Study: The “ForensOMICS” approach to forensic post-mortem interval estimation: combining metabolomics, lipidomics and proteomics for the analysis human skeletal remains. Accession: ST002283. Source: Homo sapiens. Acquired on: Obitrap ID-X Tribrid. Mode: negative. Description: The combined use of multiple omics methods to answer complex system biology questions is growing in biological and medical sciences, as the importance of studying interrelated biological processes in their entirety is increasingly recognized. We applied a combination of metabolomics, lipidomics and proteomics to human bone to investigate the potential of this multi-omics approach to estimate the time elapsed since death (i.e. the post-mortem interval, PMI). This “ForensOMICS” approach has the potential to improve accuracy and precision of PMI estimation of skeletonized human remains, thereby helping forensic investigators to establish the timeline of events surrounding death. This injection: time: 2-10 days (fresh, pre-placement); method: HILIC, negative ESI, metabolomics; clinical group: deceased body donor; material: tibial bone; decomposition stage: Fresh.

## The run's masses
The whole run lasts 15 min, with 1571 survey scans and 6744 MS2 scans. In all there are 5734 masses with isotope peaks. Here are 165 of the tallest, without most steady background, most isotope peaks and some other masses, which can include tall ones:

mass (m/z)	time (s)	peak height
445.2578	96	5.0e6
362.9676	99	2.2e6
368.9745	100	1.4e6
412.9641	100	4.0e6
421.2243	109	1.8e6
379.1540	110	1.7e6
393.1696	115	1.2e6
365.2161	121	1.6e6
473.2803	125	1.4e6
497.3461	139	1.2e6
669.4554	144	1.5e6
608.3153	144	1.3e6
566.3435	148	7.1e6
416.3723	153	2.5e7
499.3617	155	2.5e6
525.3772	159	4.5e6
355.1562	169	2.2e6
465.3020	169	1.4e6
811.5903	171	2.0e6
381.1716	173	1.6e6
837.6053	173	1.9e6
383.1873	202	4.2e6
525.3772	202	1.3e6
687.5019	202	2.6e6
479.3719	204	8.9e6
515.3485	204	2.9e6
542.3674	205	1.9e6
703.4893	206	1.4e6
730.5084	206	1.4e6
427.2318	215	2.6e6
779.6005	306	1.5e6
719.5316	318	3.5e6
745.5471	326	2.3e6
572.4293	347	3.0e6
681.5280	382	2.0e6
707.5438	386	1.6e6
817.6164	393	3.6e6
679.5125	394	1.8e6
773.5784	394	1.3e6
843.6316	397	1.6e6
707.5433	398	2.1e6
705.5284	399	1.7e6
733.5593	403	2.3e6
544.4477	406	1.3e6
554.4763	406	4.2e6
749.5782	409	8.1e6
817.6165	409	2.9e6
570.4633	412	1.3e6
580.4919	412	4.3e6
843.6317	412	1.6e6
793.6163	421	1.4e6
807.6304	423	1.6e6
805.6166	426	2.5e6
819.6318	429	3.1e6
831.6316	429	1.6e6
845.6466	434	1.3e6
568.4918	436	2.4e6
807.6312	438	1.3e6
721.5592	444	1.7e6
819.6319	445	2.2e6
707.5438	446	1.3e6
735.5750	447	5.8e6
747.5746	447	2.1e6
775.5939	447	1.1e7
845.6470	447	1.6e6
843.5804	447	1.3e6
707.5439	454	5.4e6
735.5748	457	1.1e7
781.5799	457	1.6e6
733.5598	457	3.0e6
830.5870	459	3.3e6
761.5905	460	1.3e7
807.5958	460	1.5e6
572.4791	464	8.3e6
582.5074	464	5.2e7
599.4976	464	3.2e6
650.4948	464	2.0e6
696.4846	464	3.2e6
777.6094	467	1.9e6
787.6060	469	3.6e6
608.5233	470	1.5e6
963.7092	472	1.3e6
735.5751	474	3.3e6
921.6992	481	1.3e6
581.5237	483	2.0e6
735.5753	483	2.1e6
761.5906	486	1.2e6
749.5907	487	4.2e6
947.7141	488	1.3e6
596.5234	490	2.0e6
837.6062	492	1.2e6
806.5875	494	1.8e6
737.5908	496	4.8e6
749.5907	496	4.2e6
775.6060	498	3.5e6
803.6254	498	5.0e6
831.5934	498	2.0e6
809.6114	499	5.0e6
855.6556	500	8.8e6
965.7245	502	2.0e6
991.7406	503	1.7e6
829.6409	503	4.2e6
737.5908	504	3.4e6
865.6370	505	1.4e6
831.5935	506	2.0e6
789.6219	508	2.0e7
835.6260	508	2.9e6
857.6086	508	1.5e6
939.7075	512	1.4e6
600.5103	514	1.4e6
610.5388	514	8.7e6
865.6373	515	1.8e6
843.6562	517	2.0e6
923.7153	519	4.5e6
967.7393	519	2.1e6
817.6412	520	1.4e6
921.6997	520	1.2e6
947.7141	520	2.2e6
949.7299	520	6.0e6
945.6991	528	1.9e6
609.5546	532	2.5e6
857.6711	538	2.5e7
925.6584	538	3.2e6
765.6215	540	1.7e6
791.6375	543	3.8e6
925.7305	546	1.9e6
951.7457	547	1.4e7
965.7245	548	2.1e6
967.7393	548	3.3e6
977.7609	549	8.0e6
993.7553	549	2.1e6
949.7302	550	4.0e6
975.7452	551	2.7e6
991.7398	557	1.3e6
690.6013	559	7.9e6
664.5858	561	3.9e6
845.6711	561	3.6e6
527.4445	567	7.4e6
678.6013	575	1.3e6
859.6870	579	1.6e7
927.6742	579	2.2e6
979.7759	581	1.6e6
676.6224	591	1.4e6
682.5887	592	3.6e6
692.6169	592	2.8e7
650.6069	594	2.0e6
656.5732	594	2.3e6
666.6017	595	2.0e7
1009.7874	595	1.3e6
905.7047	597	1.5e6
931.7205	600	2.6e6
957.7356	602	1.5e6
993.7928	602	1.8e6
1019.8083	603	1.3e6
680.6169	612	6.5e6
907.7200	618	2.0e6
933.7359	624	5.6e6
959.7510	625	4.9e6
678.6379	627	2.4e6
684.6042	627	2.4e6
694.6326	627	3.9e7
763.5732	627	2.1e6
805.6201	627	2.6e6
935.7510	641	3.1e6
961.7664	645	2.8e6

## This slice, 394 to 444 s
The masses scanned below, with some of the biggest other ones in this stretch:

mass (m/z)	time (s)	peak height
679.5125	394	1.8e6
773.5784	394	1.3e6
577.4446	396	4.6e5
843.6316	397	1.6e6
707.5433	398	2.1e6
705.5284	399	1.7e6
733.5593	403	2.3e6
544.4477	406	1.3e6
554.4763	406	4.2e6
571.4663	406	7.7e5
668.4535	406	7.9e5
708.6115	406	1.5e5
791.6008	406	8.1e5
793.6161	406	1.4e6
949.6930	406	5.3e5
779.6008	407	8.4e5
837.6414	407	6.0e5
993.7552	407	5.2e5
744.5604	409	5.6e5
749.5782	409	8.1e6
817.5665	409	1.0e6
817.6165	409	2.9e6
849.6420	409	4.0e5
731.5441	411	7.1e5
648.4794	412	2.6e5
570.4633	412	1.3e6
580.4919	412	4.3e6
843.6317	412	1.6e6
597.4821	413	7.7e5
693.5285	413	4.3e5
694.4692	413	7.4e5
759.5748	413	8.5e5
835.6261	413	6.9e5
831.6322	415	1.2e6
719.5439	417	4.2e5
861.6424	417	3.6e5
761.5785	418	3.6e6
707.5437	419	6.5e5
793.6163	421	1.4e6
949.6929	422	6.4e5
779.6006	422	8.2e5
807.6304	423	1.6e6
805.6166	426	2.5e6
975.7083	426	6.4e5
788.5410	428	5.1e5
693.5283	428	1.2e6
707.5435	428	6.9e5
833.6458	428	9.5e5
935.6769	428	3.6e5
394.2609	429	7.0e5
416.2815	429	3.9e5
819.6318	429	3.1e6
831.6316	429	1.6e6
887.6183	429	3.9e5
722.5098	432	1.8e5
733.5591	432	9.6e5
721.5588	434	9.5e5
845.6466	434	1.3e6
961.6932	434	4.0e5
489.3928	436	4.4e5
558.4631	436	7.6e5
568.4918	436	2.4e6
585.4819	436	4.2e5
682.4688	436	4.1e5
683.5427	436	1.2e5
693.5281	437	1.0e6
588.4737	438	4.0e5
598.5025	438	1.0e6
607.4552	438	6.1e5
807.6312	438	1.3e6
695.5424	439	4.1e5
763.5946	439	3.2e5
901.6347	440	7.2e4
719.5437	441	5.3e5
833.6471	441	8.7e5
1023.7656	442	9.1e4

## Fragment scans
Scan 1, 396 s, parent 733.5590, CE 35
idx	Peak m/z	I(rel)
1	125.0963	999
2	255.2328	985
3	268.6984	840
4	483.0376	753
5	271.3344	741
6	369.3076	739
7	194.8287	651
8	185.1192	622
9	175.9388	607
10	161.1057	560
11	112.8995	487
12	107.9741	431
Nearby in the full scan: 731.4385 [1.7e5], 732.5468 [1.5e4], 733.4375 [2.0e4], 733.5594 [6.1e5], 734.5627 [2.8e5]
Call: Best ion formula, uncertain: C44H77O8-. This scan alone may not settle the call. Much of the strong signal is not assigned to this ion.

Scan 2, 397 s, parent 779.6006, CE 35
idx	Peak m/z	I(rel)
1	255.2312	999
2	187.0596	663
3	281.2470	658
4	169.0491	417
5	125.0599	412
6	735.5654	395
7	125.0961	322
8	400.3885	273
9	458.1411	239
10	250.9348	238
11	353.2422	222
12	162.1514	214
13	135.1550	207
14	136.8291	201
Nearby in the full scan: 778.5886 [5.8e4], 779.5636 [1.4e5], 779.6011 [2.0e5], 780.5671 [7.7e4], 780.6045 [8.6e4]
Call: Best ion formula, uncertain: C46H83O9-.
Peaks:
- 281.2470 C18H33O2-
- 255.2312 C16H31O2-
- 187.0596 C8H11O5-
- 169.0491 C8H9O4-
- 125.0961 C8H13O-
- 125.0599 C7H9O2-

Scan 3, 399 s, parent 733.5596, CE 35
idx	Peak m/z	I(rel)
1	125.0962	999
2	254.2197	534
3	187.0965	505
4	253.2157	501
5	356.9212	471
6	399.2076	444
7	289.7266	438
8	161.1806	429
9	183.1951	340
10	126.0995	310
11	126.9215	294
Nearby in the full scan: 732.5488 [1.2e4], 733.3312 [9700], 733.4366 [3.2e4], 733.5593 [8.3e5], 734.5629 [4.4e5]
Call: Best ion formula, uncertain: C44H77O8-. This scan alone may not settle the call. Much of the strong signal is not assigned to this ion.

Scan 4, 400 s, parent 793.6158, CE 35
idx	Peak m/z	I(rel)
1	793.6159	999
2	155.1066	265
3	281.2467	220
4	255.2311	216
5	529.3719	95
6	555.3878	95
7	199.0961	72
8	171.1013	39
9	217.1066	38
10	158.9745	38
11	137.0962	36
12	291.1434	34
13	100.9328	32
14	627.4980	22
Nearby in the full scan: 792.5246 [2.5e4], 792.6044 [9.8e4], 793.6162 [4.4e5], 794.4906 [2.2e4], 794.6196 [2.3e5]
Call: Best ion formula, uncertain: C47H85O9-.
Peaks:
- 793.6159 C47H85O9- (precursor)
- 555.3878 C31H55O8-
- 529.3719 C29H53O8-
- 291.1434 C13H23O7-
- 281.2467 C18H33O2-
- 255.2311 C16H31O2-
- 217.1066 C10H17O5-
- 199.0961 C10H15O4-
- 171.1013 C9H15O3-
- 155.1066 C9H15O2-
- 137.0962 C9H13O-

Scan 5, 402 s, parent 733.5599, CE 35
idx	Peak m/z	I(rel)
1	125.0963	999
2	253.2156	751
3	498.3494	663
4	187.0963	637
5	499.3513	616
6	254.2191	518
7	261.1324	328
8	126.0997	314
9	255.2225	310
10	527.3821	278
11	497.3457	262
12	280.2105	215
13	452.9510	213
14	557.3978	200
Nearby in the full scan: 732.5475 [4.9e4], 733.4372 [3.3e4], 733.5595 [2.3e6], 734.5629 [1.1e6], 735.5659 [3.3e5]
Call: Best ion formula, uncertain: C44H77O8-.
Peaks:
- 497.3457 C28H49O7-
- 261.1324 C12H21O6-
- 253.2156 C16H29O2-
- 187.0963 C9H15O4-
- 125.0963 C8H13O-

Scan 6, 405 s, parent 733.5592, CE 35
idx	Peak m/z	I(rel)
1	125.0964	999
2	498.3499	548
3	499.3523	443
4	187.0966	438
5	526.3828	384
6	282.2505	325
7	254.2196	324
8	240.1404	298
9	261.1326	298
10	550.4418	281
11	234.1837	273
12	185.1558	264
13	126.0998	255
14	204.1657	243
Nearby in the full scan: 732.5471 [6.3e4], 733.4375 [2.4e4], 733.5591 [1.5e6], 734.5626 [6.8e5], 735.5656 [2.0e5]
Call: Best ion formula, uncertain: C44H77O8-.
Peaks:
- 261.1326 C12H21O6-
- 187.0966 C9H15O4-
- 185.1558 C11H21O2-
- 125.0964 C8H13O-

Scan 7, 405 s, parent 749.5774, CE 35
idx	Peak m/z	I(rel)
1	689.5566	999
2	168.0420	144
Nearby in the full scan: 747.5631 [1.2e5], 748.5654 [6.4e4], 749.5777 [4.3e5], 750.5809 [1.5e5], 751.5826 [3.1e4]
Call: Likely the lipid SM 34:0;O2 (C39H81N2O6P, [M+HCOO]-).
Peaks:
- 689.5566 C38H78N2O6P-
- 168.0420 C4H11NO4P-

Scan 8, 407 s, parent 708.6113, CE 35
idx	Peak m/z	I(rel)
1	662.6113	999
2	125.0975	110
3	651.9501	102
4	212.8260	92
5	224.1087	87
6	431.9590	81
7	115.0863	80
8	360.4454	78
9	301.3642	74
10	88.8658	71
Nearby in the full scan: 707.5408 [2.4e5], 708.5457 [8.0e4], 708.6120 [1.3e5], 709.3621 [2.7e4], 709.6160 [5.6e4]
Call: Tentatively the lipid Cer 42:2;O3 (C42H81NO4, [M+HCOO]-).
Peaks:
- 662.6113 C42H80NO4-
- 224.1087 C15H14NO-
- 125.0975 C8H13O-

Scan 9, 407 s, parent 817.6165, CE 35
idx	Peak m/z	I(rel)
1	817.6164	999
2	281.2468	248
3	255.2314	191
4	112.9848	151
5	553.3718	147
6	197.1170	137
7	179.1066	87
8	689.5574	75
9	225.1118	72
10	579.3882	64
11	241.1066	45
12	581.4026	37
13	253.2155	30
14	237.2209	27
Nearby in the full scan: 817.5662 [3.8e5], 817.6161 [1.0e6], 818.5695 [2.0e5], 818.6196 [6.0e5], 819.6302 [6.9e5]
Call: Best ion formula, uncertain: C49H85O9-.
Peaks:
- 817.6164 C49H85O9- (precursor)
- 689.5574 C39H77O9-
- 581.4026 C33H57O8-
- 579.3882 C33H55O8-
- 553.3718 C31H53O8-
- 281.2468 C18H33O2-
- 255.2314 C16H31O2-
- 253.2155 C16H29O2-
- 241.1066 C12H17O5-
- 237.2209 C16H29O-
- 225.1118 C12H17O4-
- 197.1170 C11H17O3-
- 179.1066 C11H15O2-

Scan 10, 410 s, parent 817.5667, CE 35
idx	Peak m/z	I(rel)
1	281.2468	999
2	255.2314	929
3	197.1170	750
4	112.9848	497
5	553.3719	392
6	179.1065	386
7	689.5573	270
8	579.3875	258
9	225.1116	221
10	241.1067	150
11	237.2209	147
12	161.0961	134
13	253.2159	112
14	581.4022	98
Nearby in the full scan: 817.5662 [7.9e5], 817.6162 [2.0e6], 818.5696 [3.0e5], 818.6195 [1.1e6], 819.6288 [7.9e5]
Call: Comes out with scan 7, and together they fit one molecule, C39H81N2O6P, as [M+HCOO]- there and [M+HCOO+HCOONa]- here. The ion is then C41H83N2NaO10P-.
Peaks:
- 255.2314 C16H31O2-
- 179.1065 C11H15O2-
- 161.0961 C11H13O-
- 112.9848 C2H2NaO4-

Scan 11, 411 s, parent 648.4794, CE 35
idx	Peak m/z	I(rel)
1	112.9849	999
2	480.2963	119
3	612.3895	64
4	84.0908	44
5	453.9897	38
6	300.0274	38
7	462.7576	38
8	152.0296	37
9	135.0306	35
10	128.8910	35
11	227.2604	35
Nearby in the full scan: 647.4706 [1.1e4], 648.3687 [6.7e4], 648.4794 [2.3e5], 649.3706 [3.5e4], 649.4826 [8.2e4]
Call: Composition C36H67NNaO7-; not identified further. This ion alone may not settle the call.
Peaks:
- 480.2963 C24H43NNaO7-
- 112.9849 C2H2NaO4-

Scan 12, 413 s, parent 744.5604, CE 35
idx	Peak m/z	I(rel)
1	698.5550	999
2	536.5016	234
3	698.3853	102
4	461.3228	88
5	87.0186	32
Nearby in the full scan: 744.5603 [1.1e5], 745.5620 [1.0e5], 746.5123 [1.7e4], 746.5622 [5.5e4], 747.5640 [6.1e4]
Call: Composition C41H78NO10-; not identified further. Class: Sphingolipids.
Peaks:
- 698.5550 C40H76NO8-
- 536.5016 C34H66NO3-

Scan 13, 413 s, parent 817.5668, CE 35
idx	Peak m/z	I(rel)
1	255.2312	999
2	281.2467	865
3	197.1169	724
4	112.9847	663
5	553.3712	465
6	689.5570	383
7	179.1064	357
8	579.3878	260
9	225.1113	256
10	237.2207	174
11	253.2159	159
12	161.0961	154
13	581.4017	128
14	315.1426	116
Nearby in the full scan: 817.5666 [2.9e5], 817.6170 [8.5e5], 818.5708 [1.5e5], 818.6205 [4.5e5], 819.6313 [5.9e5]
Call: Appears at about the same time as scan 7, and together they fit one molecule, C39H81N2O6P, as [M+HCOO]- there and [M+HCOO+HCOONa]- here. That would make the ion C41H83N2NaO10P-.
Peaks:
- 255.2312 C16H31O2-
- 161.0961 C11H13O-
- 112.9847 C2H2NaO4-

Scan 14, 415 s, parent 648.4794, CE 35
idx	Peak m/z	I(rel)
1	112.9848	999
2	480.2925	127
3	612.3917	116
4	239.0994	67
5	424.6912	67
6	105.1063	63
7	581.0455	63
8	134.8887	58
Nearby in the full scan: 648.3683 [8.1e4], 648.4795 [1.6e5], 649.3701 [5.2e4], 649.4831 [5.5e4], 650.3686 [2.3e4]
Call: Composition C36H67NNaO7-; not identified further. This ion alone may not settle the call.
Peaks:
- 480.2925 C24H43NNaO7-
- 112.9848 C2H2NaO4-

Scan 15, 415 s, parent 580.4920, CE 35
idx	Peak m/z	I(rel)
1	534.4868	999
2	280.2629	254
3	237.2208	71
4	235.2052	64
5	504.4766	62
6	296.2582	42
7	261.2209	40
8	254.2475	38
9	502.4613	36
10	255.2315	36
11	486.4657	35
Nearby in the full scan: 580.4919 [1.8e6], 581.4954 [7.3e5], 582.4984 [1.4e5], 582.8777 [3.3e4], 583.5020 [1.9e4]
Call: Composition C35H66NO5-; not identified further. Class: Fatty Acyls.
Peaks:
- 534.4868 C34H64NO3-
- 504.4766 C33H62NO2-
- 296.2582 C18H34NO2-
- 280.2629 C18H34NO-
- 237.2208 C16H29O-
- 235.2052 C16H27O-

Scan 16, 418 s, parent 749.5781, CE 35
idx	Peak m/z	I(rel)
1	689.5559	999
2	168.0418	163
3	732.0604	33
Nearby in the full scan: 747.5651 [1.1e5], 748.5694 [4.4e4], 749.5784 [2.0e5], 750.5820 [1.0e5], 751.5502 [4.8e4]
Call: sphingomyelin; SM 34:0;O2; C39H81N2O6P; [M+HCOO]-.
Peaks:
- 689.5559 C38H78N2O6P-
- 168.0418 C4H11NO4P-

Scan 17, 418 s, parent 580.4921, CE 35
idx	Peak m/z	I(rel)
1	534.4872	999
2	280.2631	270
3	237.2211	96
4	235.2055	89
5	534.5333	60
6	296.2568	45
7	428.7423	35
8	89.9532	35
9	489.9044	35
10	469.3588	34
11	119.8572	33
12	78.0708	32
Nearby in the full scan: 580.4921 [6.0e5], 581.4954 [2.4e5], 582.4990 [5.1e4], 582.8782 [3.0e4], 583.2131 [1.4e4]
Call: Composition C35H66NO5-; not identified further. Class: Fatty Acyls.
Peaks:
- 534.4872 C34H64NO3-
- 296.2568 C18H34NO2-
- 280.2631 C18H34NO-
- 237.2211 C16H29O-
- 235.2055 C16H27O-

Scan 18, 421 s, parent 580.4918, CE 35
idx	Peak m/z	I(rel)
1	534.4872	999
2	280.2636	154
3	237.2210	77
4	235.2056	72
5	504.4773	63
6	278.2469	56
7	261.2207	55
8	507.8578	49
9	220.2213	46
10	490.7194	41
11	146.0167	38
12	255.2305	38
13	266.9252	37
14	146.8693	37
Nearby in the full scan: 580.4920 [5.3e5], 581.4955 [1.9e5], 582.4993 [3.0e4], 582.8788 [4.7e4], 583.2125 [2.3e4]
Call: Composition C35H66NO5-; not identified further. Class: Fatty Acyls.
Peaks:
- 534.4872 C34H64NO3-
- 504.4773 C33H62NO2-
- 280.2636 C18H34NO-
- 278.2469 C18H32NO-
- 261.2207 C18H29O-
- 237.2210 C16H29O-
- 235.2056 C16H27O-

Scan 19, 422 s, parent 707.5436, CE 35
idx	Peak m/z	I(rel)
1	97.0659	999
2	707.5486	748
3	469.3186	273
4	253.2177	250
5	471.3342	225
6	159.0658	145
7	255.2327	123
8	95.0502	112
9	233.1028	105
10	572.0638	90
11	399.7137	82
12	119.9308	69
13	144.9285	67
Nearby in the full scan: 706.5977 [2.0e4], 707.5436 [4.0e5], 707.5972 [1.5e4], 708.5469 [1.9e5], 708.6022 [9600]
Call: Best ion formula, uncertain: C42H75O8-.
Peaks:
- 707.5486 C42H75O8- (precursor)
- 471.3342 C26H47O7-
- 469.3186 C26H45O7-
- 255.2327 C16H31O2-
- 253.2177 C16H29O2-
- 233.1028 C10H17O6-
- 159.0658 C7H11O4-
- 97.0659 C6H9O-
- 95.0502 C6H7O-

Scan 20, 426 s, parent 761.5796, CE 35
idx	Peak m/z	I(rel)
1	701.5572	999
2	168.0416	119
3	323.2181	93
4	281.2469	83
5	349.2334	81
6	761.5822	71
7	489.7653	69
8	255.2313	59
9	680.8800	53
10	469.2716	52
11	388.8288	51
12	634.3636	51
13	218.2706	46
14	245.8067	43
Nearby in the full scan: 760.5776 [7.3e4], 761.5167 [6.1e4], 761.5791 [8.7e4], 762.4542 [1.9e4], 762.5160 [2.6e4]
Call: Level 3: SM 35:1;O2 | C40H81N2O6P | [M+HCOO]-.
Peaks:
- 761.5822 C41H82N2O8P- (precursor)
- 701.5572 C39H78N2O6P-
- 281.2469 C18H33O2-
- 255.2313 C16H31O2-
- 168.0416 C4H11NO4P-

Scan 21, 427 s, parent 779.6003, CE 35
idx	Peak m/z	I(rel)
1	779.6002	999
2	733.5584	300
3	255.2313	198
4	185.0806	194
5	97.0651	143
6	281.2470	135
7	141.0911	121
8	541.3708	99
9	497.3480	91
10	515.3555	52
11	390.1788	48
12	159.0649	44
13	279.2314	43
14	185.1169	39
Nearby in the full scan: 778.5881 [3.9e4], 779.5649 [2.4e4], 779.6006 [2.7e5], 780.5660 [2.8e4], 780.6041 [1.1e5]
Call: Composition C46H83O9-; not identified further. Class: Glycerolipids.
Peaks:
- 779.6002 C46H83O9- (precursor)
- 733.5584 C44H77O8-
- 541.3708 C30H53O8-
- 515.3555 C28H51O8-
- 497.3480 C28H49O7-
- 281.2470 C18H33O2-
- 279.2314 C18H31O2-
- 255.2313 C16H31O2-
- 185.1169 C10H17O3-
- 185.0806 C9H13O4-
- 159.0649 C7H11O4-
- 141.0911 C8H13O2-
- 97.0651 C6H9O-

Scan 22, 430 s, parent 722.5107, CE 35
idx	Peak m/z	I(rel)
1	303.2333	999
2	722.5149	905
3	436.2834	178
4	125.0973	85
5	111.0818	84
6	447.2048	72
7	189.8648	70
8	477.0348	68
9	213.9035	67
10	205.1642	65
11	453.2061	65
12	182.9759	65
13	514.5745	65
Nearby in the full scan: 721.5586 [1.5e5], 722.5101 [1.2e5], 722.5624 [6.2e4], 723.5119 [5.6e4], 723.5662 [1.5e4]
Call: C41H73NO7P-; most likely C41H74NO7P as [M-H]-. No structure assigned. Class: Glycerophospholipids.
Peaks:
- 722.5149 C41H73NO7P- (precursor)
- 453.2061 C23H34O7P-
- 436.2834 C21H43NO6P-
- 303.2333 C20H31O2-
- 125.0973 C8H13O-
- 111.0818 C7H11O-

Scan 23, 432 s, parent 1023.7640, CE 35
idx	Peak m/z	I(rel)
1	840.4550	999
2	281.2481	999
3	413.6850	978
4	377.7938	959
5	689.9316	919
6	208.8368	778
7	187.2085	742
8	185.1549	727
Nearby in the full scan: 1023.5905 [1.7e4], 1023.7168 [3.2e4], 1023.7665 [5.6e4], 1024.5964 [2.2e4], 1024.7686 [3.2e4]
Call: Best ion formula, uncertain: C66H103O8-. Much of the strong signal is not assigned to this ion.

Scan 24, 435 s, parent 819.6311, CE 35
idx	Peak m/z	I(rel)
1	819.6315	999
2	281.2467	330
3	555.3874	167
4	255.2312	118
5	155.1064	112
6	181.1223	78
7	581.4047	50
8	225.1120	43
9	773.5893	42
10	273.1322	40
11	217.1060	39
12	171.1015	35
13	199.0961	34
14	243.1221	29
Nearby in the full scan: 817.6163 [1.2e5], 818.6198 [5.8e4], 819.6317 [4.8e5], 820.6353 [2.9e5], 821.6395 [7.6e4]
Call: Best ion formula, uncertain: C49H87O9-.
Peaks:
- 819.6315 C49H87O9- (precursor)
- 773.5893 C47H81O8-
- 581.4047 C33H57O8-
- 555.3874 C31H55O8-
- 281.2467 C18H33O2-
- 273.1322 C13H21O6-
- 255.2312 C16H31O2-
- 243.1221 C12H19O5-
- 225.1120 C12H17O4-
- 217.1060 C10H17O5-
- 199.0961 C10H15O4-
- 181.1223 C11H17O2-
- 171.1015 C9H15O3-
- 155.1064 C9H15O2-

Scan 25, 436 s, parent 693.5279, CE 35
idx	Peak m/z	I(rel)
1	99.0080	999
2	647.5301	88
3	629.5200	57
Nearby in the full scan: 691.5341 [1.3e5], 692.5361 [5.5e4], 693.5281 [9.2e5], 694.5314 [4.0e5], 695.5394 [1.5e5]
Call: C41H73O8-; most likely C41H74O8 as [M-H]-. No structure assigned. Class: Glycerolipids. This scan alone may not settle the call.
Peaks:
- 99.0080 C4H3O3-

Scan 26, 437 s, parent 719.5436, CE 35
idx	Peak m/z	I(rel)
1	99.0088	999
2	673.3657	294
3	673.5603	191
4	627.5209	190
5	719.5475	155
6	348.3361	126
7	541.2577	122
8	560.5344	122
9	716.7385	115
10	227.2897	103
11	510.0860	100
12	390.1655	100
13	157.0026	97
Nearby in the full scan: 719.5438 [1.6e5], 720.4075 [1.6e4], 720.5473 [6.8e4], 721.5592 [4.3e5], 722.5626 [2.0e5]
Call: Best ion formula, uncertain: C43H75O8-.
Peaks:
- 719.5475 C43H75O8- (precursor)
- 627.5209 C37H71O7-
- 99.0088 C4H3O3-

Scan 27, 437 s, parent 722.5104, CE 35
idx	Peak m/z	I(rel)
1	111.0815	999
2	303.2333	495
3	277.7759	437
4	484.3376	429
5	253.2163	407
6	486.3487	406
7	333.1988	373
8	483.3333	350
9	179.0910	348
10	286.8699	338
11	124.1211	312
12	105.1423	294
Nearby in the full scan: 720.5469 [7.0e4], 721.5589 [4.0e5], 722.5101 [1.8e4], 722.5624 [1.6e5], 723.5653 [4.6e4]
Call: C41H73NO7P-; most likely C41H74NO7P as [M-H]-. No structure assigned. Class: Glycerophospholipids. This scan alone may not settle the call. The spectrum may be mixed.
Peaks:
- 303.2333 C20H31O2-
- 253.2163 C16H29O2-
- 111.0815 C7H11O-

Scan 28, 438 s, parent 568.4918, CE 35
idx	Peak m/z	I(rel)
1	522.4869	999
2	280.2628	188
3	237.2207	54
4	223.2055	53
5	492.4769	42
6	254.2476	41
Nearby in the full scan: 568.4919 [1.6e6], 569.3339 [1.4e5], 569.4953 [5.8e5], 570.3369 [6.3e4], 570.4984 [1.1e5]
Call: Composition C34H66NO5-; not identified further.
Peaks:
- 522.4869 C33H64NO3-
- 492.4769 C32H62NO2-
- 280.2628 C18H34NO-
- 254.2476 C16H32NO-
- 237.2207 C16H29O-
- 223.2055 C15H27O-

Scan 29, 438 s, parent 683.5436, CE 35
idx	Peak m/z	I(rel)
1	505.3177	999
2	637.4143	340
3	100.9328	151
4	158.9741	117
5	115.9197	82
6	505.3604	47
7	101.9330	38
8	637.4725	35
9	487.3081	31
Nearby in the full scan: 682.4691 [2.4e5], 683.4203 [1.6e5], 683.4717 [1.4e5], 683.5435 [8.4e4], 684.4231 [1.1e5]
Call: Best ion formula, uncertain: C40H75O8-. Much of the strong signal is not assigned to this ion. The spectrum may be mixed.

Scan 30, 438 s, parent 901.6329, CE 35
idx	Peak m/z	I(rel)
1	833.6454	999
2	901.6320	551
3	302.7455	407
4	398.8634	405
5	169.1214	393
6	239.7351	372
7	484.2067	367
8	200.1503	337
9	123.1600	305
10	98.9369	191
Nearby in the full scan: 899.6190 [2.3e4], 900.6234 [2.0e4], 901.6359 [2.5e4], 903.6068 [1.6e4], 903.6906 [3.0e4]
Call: Best ion formula, uncertain: C51H90NaO11-. This ion alone may not settle the call.

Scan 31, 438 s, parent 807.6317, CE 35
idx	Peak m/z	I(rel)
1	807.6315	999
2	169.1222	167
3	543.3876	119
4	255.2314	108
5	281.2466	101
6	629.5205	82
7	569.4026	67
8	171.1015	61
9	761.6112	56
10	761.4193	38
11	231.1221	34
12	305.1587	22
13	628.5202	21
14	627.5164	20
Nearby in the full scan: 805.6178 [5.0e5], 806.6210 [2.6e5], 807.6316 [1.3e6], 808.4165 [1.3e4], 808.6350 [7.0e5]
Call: Best ion formula, uncertain: C48H87O9-.
Peaks:
- 807.6315 C48H87O9- (precursor)
- 627.5164 C37H71O7-
- 569.4026 C32H57O8-
- 543.3876 C30H55O8-
- 305.1587 C14H25O7-
- 281.2466 C18H33O2-
- 255.2314 C16H31O2-
- 231.1221 C11H19O5-
- 171.1015 C9H15O3-
- 169.1222 C10H17O2-

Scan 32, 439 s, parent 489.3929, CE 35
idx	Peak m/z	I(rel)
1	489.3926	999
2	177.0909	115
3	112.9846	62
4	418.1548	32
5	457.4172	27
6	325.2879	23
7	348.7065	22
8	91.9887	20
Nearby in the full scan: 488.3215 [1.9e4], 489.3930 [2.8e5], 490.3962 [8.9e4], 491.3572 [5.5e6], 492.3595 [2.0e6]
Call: Composition C31H53O4-; not identified further. This scan alone may not settle the call.
Peaks:
- 489.3926 C31H53O4- (precursor)
- 325.2879 C24H37-
- 177.0909 C11H13O2-

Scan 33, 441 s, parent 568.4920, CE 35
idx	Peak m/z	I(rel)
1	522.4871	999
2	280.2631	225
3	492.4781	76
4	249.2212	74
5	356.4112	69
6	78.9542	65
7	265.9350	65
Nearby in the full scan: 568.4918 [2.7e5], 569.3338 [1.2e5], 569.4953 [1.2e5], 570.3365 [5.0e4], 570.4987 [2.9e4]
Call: Composition C34H66NO5-; not identified further. Class: Sphingolipids.
Peaks:
- 522.4871 C33H64NO3-
- 492.4781 C32H62NO2-
- 280.2631 C18H34NO-
- 249.2212 C17H29O-

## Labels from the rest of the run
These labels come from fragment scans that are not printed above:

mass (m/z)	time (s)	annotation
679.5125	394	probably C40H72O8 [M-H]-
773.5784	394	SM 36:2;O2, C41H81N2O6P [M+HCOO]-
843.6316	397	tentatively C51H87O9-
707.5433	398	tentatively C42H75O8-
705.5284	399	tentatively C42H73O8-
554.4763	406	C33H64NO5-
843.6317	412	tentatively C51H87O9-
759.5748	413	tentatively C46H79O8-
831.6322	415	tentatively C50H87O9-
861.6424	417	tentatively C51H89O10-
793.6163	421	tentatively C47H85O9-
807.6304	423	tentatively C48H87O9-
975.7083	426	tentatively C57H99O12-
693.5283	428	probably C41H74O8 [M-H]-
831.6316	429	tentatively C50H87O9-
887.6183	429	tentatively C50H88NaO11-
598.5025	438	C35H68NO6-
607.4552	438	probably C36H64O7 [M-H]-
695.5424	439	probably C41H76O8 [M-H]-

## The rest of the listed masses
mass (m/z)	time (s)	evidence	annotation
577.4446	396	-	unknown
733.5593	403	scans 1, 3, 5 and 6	tentatively C44H77O8- (the spectrum may be mixed)
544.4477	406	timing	probably [M+Cl]- of the molecule that gives 554.4763 (C32H63NO3)
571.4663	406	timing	probably [M+NO3]- of the molecule that gives 554.4763 (C32H63NO3)
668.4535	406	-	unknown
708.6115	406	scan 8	tentatively Cer 42:2;O3, C42H81NO4 [M+HCOO]-
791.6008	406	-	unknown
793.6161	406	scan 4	tentatively C47H85O9-
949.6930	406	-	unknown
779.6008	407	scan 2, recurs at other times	tentatively C46H83O9- (perhaps background, or a peak's tail)
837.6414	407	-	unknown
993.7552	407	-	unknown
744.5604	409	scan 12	C41H78NO10-
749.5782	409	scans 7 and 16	likely SM 34:0;O2, C39H81N2O6P [M+HCOO]-
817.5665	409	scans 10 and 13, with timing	probably [M+HCOO+HCOONa]- of the molecule that gives 749.5782 (likely SM 34:0;O2)
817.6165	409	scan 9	tentatively C49H85O9-
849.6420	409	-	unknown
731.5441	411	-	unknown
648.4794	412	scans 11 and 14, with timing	probably [M+HCOO+HCOONa]- of the molecule that gives 580.4919 (C34H65NO3)
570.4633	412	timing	probably [M+Cl]- of the molecule that gives 580.4919 (C34H65NO3)
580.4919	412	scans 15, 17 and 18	C35H66NO5-, which with 570.4633, 597.4821 and 648.4794 fits [M+HCOO]- of C34H65NO3
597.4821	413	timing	probably [M+NO3]- of the molecule that gives 580.4919 (C34H65NO3)
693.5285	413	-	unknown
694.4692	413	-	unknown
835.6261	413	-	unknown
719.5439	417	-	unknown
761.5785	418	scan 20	SM 35:1;O2, C40H81N2O6P [M+HCOO]-
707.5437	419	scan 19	tentatively C42H75O8-
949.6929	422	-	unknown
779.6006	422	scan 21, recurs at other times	C46H83O9- (perhaps background, or a peak's tail)
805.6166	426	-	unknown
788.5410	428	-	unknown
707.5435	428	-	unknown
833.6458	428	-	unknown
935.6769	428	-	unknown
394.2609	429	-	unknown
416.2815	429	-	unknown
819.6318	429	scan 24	tentatively C49H87O9-
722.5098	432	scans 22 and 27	probably C41H74NO7P [M-H]-
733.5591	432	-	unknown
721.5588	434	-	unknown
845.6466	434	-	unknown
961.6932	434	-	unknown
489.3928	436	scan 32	probably C31H53O4-
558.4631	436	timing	probably [M+Cl]- of the molecule that gives 568.4918 (C33H65NO3)
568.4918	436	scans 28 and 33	C34H66NO5-, which with 558.4631 and 585.4819 fits [M+HCOO]- of C33H65NO3
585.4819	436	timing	probably [M+NO3]- of the molecule that gives 568.4918 (C33H65NO3)
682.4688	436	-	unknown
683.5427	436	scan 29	tentatively C40H75O8- (the spectrum may be mixed)
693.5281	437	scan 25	probably C41H74O8 [M-H]-
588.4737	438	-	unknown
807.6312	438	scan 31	tentatively C48H87O9-
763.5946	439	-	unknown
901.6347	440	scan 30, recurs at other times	tentatively C51H90NaO11- (perhaps background, or a peak's tail)
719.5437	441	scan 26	tentatively C43H75O8-
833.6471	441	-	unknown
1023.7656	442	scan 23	tentatively C66H103O8- (the spectrum may be mixed)

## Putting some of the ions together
- At 406 s, 3 masses probably come from one molecule, C32H63NO3: 554.4763 [M+HCOO]-, 544.4477 [M+Cl]- and 571.4663 [M+NO3]-.
- At 409 s, 2 masses probably come from one molecule, likely SM 34:0;O2 (C39H81N2O6P): 749.5782 [M+HCOO]- and 817.5665 [M+HCOO+HCOONa]-.
- At 412 s, 4 masses probably come from one molecule, C34H65NO3: 580.4919 [M+HCOO]-, 570.4633 [M+Cl]-, 597.4821 [M+NO3]- and 648.4794 [M+HCOO+HCOONa]-.
- At 436 s, 3 masses probably come from one molecule, C33H65NO3: 568.4918 [M+HCOO]-, 558.4631 [M+Cl]- and 585.4819 [M+NO3]-.